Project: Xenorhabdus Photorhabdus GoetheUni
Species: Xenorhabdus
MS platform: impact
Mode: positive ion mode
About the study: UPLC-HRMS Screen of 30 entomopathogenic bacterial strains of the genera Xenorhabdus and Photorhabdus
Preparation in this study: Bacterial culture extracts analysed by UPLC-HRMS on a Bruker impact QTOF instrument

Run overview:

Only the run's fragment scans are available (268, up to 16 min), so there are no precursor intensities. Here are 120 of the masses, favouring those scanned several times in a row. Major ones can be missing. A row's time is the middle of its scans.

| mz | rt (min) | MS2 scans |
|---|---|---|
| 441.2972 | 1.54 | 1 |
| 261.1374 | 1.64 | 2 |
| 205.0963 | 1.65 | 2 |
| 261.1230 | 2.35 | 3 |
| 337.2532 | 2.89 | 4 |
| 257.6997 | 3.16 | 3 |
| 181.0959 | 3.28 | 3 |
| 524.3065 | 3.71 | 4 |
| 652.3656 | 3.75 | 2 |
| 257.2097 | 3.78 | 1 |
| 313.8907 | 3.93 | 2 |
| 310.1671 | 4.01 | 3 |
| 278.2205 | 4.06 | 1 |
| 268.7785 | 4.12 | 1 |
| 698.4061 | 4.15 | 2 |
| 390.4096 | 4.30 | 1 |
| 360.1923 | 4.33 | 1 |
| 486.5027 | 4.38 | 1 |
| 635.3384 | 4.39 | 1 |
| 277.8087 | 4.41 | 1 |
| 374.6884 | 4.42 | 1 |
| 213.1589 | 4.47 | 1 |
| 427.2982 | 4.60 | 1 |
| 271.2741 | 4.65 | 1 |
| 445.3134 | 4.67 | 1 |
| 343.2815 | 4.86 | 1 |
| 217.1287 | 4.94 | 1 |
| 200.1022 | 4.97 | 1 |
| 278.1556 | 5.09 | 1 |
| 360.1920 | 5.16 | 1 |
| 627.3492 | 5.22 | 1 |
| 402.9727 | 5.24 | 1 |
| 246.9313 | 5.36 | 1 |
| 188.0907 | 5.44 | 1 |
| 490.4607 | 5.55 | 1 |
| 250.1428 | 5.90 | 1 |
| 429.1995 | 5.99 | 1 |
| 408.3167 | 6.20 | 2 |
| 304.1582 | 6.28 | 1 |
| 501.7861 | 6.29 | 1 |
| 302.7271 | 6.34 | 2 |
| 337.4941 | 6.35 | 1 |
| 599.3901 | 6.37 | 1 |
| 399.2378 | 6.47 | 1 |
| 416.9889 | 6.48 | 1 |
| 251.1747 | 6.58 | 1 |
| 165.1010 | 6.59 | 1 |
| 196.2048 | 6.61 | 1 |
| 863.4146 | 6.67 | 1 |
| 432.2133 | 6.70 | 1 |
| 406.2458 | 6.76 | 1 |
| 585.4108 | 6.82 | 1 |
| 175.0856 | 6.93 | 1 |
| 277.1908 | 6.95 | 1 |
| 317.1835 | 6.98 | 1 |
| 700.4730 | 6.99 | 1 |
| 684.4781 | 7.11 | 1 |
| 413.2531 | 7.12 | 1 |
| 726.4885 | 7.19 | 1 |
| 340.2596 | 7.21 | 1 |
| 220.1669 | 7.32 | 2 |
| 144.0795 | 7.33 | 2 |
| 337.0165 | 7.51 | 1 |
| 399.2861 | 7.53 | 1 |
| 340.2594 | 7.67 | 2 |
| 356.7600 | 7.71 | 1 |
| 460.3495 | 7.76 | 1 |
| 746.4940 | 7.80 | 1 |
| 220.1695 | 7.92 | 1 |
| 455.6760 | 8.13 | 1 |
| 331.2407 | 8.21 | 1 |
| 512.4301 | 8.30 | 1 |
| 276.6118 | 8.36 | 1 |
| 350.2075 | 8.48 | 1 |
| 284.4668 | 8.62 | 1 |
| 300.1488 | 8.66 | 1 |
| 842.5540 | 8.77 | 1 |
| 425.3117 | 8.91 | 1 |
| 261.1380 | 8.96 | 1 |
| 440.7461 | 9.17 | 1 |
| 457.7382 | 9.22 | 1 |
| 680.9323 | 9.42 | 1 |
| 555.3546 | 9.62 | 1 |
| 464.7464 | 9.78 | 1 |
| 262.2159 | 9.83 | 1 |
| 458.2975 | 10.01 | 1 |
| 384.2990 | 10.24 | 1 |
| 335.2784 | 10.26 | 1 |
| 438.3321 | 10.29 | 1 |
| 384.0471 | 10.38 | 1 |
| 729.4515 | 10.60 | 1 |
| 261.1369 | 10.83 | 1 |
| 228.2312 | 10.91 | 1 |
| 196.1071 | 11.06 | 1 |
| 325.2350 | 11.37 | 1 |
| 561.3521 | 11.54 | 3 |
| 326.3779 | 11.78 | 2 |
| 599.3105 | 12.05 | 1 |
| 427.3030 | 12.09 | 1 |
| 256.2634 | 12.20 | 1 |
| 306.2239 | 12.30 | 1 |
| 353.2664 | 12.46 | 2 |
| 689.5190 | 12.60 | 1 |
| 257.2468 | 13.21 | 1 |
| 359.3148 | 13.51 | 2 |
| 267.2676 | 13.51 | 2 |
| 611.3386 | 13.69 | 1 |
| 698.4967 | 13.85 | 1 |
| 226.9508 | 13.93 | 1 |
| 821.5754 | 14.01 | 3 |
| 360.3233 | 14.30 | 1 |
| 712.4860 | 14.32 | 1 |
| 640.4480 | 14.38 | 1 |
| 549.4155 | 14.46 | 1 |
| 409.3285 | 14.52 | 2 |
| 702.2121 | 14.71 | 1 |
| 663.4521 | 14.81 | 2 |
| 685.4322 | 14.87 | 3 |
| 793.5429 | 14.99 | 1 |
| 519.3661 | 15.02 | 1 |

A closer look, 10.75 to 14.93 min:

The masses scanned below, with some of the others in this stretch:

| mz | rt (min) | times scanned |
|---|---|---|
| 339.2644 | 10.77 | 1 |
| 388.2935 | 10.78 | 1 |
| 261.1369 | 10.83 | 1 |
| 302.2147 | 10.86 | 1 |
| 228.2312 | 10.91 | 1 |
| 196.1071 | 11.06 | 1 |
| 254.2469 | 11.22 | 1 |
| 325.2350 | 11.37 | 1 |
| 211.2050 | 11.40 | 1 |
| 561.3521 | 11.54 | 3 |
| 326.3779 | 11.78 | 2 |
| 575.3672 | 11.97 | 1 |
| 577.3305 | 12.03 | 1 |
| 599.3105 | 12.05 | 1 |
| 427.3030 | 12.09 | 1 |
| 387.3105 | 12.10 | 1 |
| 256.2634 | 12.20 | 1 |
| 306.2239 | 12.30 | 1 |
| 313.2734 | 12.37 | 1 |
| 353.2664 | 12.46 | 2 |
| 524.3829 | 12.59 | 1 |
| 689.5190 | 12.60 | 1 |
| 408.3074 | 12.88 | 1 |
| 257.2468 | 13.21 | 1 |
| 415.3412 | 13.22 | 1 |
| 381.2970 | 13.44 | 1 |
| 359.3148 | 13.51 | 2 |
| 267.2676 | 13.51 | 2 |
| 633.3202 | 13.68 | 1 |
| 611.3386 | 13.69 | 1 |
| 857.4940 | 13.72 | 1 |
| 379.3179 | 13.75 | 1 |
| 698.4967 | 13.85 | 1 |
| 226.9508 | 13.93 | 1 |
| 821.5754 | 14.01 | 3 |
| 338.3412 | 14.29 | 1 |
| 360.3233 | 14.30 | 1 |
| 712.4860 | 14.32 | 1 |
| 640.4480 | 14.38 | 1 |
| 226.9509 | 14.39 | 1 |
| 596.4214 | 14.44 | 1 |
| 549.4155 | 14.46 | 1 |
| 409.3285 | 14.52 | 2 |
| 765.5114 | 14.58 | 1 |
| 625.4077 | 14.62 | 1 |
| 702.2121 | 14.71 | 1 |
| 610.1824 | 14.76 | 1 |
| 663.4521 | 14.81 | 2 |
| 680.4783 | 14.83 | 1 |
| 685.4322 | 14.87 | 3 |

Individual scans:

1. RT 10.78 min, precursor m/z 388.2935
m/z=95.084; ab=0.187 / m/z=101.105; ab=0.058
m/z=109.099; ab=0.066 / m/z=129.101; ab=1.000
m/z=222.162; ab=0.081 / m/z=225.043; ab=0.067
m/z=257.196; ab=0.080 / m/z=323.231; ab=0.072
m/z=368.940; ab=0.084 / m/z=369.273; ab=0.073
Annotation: Candidate ion formulas, none certain: C23H38N3O2+, score 0.26. By mass alone: 101.105 C5H13N2+.

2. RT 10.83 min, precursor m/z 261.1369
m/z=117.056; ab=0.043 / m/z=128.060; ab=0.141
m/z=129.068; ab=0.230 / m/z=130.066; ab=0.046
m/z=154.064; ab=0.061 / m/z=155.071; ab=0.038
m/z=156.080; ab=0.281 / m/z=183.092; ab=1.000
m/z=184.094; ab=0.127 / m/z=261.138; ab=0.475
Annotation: Tentatively 2,5-dibenzylpyrazine, c1ccc(Cc2cnc(Cc3ccccc3)cn2)cc1 or a related isomer (C18H16N2, [M+H]+).
Annotated peaks: 129.068 = C10H9+; 154.064 = C11H8N+; 156.080 = C11H10N+; 183.092 = C12H11N2+ loss of C6H6; 261.138 = C18H17N2+ (precursor)
Candidates for C18H16N2 [M+H]+, with the chance of each: 2,5-dibenzylpyrazine, c1ccc(Cc2cnc(Cc3ccccc3)cn2)cc1 19%; 4,6-dibenzylpyrimidine, c1ccc(Cc2cc(Cc3ccccc3)ncn2)cc1 4%; not listed 77%

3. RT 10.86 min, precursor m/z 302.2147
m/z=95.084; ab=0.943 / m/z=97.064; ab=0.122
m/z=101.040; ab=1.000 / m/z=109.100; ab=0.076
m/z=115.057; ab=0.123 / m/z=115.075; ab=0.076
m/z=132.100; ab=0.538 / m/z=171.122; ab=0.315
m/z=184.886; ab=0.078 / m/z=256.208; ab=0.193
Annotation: Candidate ion formulas, none certain: C16H32NO2S+, score 0.40. Neutral losses: CH2O2 to 256.208.

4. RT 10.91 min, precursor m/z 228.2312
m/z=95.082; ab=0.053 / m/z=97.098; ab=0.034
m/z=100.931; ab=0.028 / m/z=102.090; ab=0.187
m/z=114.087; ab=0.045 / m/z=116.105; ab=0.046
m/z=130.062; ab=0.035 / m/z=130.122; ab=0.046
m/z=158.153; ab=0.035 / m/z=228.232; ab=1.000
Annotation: Ion formula probably C14H30NO+.

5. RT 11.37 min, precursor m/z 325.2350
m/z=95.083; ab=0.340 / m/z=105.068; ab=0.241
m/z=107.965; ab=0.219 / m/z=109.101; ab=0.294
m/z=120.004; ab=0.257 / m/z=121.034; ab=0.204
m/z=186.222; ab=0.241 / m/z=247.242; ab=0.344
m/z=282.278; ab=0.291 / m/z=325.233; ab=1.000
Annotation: Ion formula probably C17H34NaO4+. Another ion of the same compound would help confirm this. Much of the strong signal is not assigned to this ion.

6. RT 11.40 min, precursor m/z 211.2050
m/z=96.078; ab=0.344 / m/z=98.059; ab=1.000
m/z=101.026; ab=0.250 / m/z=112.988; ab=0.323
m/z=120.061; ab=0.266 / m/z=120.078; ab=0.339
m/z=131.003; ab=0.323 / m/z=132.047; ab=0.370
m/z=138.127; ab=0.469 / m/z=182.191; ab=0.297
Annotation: By mass alone: 138.127 C9H16N+.

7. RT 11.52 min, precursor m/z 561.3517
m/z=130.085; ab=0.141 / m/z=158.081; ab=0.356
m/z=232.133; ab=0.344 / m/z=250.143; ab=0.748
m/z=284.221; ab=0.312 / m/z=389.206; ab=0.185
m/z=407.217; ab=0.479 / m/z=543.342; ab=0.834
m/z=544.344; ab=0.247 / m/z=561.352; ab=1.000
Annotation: Candidate ion formulas, none certain: C31H49N2O7+, score 0.41. Neutral losses: H2O to 543.342.

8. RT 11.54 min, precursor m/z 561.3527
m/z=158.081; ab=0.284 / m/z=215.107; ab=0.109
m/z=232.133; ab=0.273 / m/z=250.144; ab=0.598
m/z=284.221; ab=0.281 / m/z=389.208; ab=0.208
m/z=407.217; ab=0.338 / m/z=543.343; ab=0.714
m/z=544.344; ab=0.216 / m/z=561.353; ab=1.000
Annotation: Candidate ion formulas, none certain: C31H49N2O7+, score 0.23. Neutral losses: H2O to 543.343.

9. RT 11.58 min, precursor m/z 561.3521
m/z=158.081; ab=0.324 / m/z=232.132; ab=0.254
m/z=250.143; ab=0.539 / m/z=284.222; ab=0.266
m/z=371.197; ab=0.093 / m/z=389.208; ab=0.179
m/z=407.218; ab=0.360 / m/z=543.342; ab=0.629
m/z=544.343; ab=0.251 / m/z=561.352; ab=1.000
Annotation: Candidate ion formulas, none certain: C31H49N2O7+, score 0.37. Neutral losses: H2O to 543.342.

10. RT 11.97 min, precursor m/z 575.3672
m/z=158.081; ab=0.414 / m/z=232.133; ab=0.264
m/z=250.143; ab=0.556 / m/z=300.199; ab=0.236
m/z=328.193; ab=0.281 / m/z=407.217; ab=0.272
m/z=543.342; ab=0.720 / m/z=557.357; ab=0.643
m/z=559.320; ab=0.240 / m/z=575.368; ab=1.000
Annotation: Candidate ion formulas, none certain: C32H51N2O7+, score 0.27. Neutral losses: H2O to 557.357, CH4O to 543.342.

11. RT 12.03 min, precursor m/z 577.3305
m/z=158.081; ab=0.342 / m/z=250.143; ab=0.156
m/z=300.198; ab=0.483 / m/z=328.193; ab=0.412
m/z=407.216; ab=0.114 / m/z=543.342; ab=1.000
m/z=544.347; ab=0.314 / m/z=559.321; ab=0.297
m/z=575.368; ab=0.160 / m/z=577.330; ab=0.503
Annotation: Neutral losses: H2O to 559.321, H2S to 543.342.

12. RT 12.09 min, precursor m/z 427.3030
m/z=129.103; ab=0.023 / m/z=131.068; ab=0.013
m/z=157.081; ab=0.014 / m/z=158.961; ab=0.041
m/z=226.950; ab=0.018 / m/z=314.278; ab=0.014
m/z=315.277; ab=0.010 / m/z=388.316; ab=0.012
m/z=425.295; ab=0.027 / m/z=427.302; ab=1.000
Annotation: No annotation.

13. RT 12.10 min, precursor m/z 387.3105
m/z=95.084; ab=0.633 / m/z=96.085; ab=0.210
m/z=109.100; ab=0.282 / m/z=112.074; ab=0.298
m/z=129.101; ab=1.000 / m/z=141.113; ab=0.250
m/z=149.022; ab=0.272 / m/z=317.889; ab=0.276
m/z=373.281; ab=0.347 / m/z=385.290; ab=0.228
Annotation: Not annotated.

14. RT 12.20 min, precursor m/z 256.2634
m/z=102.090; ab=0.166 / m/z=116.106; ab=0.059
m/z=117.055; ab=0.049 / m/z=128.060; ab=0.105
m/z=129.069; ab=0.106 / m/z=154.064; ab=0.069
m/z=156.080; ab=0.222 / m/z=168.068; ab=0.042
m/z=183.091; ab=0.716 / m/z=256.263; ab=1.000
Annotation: Ion formula probably C16H34NO+. This scan alone may not settle the call.

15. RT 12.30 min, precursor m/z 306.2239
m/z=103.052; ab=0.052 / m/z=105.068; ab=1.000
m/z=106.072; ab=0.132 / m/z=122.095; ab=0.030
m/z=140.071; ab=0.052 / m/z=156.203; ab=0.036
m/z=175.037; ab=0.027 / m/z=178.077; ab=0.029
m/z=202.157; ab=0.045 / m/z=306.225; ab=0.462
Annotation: Candidate ion formulas, none certain: C15H32NO5+, score 0.14.

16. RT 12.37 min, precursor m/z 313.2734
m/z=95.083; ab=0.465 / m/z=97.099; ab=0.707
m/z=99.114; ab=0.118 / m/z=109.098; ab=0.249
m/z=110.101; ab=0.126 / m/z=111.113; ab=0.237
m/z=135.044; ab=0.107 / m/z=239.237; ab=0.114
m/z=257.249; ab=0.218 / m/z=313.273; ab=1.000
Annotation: Ion formula probably C19H37O3+.
Annotated peaks: 95.083 = C7H11+; 97.099 = C7H13+; 99.114 = C7H15+; 109.098 = C8H13+; 239.237 = C16H31O+ loss of C3H6O2; 313.273 = C19H37O3+ (precursor)

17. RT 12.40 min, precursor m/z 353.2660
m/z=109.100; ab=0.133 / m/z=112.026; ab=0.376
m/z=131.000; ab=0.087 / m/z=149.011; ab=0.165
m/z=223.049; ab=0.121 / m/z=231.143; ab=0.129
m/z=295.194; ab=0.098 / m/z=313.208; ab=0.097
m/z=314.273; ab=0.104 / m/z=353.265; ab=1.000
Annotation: Ion formula probably C19H38NaO4+. Another ion of the same compound would help confirm this.

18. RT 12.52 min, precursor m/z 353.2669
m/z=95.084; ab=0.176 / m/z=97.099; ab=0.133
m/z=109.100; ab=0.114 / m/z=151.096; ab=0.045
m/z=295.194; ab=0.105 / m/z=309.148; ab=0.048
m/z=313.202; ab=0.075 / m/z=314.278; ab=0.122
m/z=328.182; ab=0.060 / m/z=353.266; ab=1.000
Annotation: Ion formula probably C19H38NaO4+. Another ion of the same compound would help confirm this.

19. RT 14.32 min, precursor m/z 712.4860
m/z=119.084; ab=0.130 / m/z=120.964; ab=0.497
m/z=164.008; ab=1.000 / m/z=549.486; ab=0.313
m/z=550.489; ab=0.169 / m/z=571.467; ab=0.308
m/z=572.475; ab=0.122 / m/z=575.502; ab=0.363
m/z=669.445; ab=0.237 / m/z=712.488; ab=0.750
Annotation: C37H72NNaO8P+; most likely C37H72NO8P as [M+Na]+. No structure assigned. Likely class: Glycerophospholipids.
Annotated peaks: 119.084 = C9H11+; 571.467 = C35H64NaO4+; 575.502 = C35H68NaO4+; 669.445 = C35H67NaO8P+ loss of C2H5N; 712.488 = C37H72NNaO8P+ (precursor)

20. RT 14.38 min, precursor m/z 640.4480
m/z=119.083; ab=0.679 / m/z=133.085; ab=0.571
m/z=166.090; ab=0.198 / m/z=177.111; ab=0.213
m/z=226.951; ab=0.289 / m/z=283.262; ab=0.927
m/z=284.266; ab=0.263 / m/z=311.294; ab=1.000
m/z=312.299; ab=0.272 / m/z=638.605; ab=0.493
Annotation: Unknown.

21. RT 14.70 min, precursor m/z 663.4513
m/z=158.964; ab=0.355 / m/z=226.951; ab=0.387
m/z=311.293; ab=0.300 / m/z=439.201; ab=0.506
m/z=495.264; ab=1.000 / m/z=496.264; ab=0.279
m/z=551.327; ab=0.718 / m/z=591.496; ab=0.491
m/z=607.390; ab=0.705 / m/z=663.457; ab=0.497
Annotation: Tentatively Tris(2,4-di-tert-butylphenyl)phosphate, CC(C)(C)c1ccc(OP(=O)(Oc2ccc(C(C)(C)C)cc2C(C)(C)C)Oc2ccc(C(C)(C)C)cc2C(C)(C)C)c(C(C)(C)C)c1 (C42H63O4P, [M+H]+). Likely class: Organic phosphoric acids and derivatives.
Annotated peaks: 439.201 = C26H32O4P+; 495.264 = C30H40O4P+; 551.327 = C34H48O4P+; 607.390 = C38H56O4P+ loss of C4H8
Candidates for C42H63O4P [M+H]+, with the chance of each: Tris(2,4-di-tert-butylphenyl)phosphate, CC(C)(C)c1ccc(OP(=O)(Oc2ccc(C(C)(C)C)cc2C(C)(C)C)Oc2ccc(C(C)(C)C)cc2C(C)(C)C)c(C(C)(C)C)c1 51%; tris(2,6-ditert-butylphenyl) phosphate, CC(C)(C)c1cccc(C(C)(C)C)c1OP(=O)(Oc1c(C(C)(C)C)cccc1C(C)(C)C)Oc1c(C(C)(C)C)cccc1C(C)(C)C 6%; tris(2,5-ditert-butylphenyl) phosphate, CC(C)(C)c1ccc(C(C)(C)C)c(OP(=O)(Oc2cc(C(C)(C)C)ccc2C(C)(C)C)Oc2cc(C(C)(C)C)ccc2C(C)(C)C)c1 3%; not listed 40%

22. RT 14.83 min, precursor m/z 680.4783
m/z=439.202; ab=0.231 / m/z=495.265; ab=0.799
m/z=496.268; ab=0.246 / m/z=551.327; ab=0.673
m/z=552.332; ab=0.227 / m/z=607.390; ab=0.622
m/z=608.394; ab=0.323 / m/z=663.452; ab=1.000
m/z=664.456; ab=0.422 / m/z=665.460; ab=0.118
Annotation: Appears at about the same time as scan 21, and together they fit one molecule, C42H63O4P, as [M+H]+ there and [M+NH4]+ here. [M+NH4]+ of C42H63O4P, probably Tris(2,4-di-tert-butylphenyl)phosphate, CC(C)(C)c1ccc(OP(=O)(Oc2ccc(C(C)(C)C)cc2C(C)(C)C)Oc2ccc(C(C)(C)C)cc2C(C)(C)C)c(C(C)(C)C)c1. Likely class: Organic phosphoric acids and derivatives.
Annotated peaks: 439.202 = C26H32O4P+; 495.265 = C30H40O4P+; 551.327 = C34H48O4P+; 607.390 = C38H56O4P+ loss of C4H11N; 663.452 = C42H64O4P+ loss of NH3
Candidates for C42H63O4P [M+NH4]+, with the chance of each: Tris(2,4-di-tert-butylphenyl)phosphate, CC(C)(C)c1ccc(OP(=O)(Oc2ccc(C(C)(C)C)cc2C(C)(C)C)Oc2ccc(C(C)(C)C)cc2C(C)(C)C)c(C(C)(C)C)c1 80%; not listed 20%

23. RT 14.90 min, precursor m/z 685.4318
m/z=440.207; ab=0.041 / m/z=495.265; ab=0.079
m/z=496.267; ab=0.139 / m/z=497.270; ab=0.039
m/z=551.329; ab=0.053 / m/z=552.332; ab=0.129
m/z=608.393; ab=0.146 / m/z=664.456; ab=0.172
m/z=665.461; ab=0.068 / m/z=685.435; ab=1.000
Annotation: Comes out with scan 22, and together they fit one molecule, C42H63O4P, as [M+NH4]+ there and [M+Na]+ here. The ion is then C42H63NaO4P+.
Annotated peaks: 495.265 = C30H40O4P+; 551.329 = C34H48O4P+; 685.435 = C42H63NaO4P+ (precursor)

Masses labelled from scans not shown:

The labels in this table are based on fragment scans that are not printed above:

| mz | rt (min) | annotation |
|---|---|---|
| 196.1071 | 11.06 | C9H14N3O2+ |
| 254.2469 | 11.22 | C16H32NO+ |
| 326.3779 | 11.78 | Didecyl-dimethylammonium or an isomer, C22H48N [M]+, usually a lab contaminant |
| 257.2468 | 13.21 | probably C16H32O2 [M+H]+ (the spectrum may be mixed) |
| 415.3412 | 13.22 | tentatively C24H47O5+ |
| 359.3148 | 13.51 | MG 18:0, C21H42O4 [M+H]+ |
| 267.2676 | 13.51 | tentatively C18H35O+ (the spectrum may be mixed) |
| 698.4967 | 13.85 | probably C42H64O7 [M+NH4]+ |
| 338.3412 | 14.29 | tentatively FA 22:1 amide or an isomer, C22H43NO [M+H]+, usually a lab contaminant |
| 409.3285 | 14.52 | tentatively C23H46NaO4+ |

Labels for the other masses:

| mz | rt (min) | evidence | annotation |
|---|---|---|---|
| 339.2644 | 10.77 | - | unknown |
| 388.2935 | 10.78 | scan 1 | unknown |
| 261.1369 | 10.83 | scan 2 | tentatively 2,5-dibenzylpyrazine or an isomer, C18H16N2 [M+H]+ |
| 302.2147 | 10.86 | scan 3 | unknown |
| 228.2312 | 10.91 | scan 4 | tentatively C14H30NO+ |
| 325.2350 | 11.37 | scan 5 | tentatively C17H34NaO4+ (the spectrum may be mixed) |
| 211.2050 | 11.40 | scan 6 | unknown |
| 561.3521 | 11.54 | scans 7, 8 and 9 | unknown |
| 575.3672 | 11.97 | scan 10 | unknown |
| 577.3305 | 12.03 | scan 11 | unknown |
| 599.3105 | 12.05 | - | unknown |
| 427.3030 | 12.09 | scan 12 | unknown |
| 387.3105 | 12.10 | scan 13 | unknown |
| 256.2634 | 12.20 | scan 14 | tentatively C16H34NO+ |
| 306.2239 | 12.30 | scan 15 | unknown |
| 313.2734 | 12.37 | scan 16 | tentatively C19H37O3+ |
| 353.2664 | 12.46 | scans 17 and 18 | tentatively C19H38NaO4+ |
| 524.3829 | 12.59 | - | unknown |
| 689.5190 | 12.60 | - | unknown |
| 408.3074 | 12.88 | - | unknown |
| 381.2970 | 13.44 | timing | probably [M+Na]+ of the molecule that gives 359.3148 (MG 18:0) |
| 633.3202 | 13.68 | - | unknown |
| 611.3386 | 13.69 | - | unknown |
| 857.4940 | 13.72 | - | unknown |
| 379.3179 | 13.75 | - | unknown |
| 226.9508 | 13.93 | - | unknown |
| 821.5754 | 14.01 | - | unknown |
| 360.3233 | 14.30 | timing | probably [M+Na]+ of the molecule that gives 338.3412 (tentatively FA 22:1 amide or an isomer), usually a lab contaminant |
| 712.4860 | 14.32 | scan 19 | probably C37H72NO8P [M+Na]+ |
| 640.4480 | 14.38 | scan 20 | unknown |
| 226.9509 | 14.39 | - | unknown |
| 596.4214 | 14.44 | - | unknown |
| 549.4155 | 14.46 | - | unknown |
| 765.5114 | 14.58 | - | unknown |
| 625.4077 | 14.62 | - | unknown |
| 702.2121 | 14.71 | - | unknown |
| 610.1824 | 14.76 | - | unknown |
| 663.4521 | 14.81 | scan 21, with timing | probably [M+H]+ of the molecule that gives 680.4783 (likely Tris(2,4-di-tert-butylphenyl)phosphate), usually a lab contaminant |
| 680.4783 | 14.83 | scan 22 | likely Tris(2,4-di-tert-butylphenyl)phosphate, C42H63O4P [M+NH4]+, usually a lab contaminant |
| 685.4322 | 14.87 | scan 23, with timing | probably [M+Na]+ of the molecule that gives 680.4783 (likely Tris(2,4-di-tert-butylphenyl)phosphate), usually a lab contaminant |

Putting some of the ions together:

- At 13.51 min, 2 masses probably come from one molecule, MG 18:0 (C21H42O4): 359.3148 [M+H]+ and 381.2970 [M+Na]+.
- At 14.29 min, 2 masses probably come from one molecule, tentatively FA 22:1 amide or an isomer (C22H43NO), usually a lab contaminant: 338.3412 [M+H]+ and 360.3233 [M+Na]+.
- At 14.83 min, 3 masses probably come from one molecule, likely Tris(2,4-di-tert-butylphenyl)phosphate (C42H63O4P), usually a lab contaminant: 680.4783 [M+NH4]+, 663.4521 [M+H]+ and 685.4322 [M+Na]+.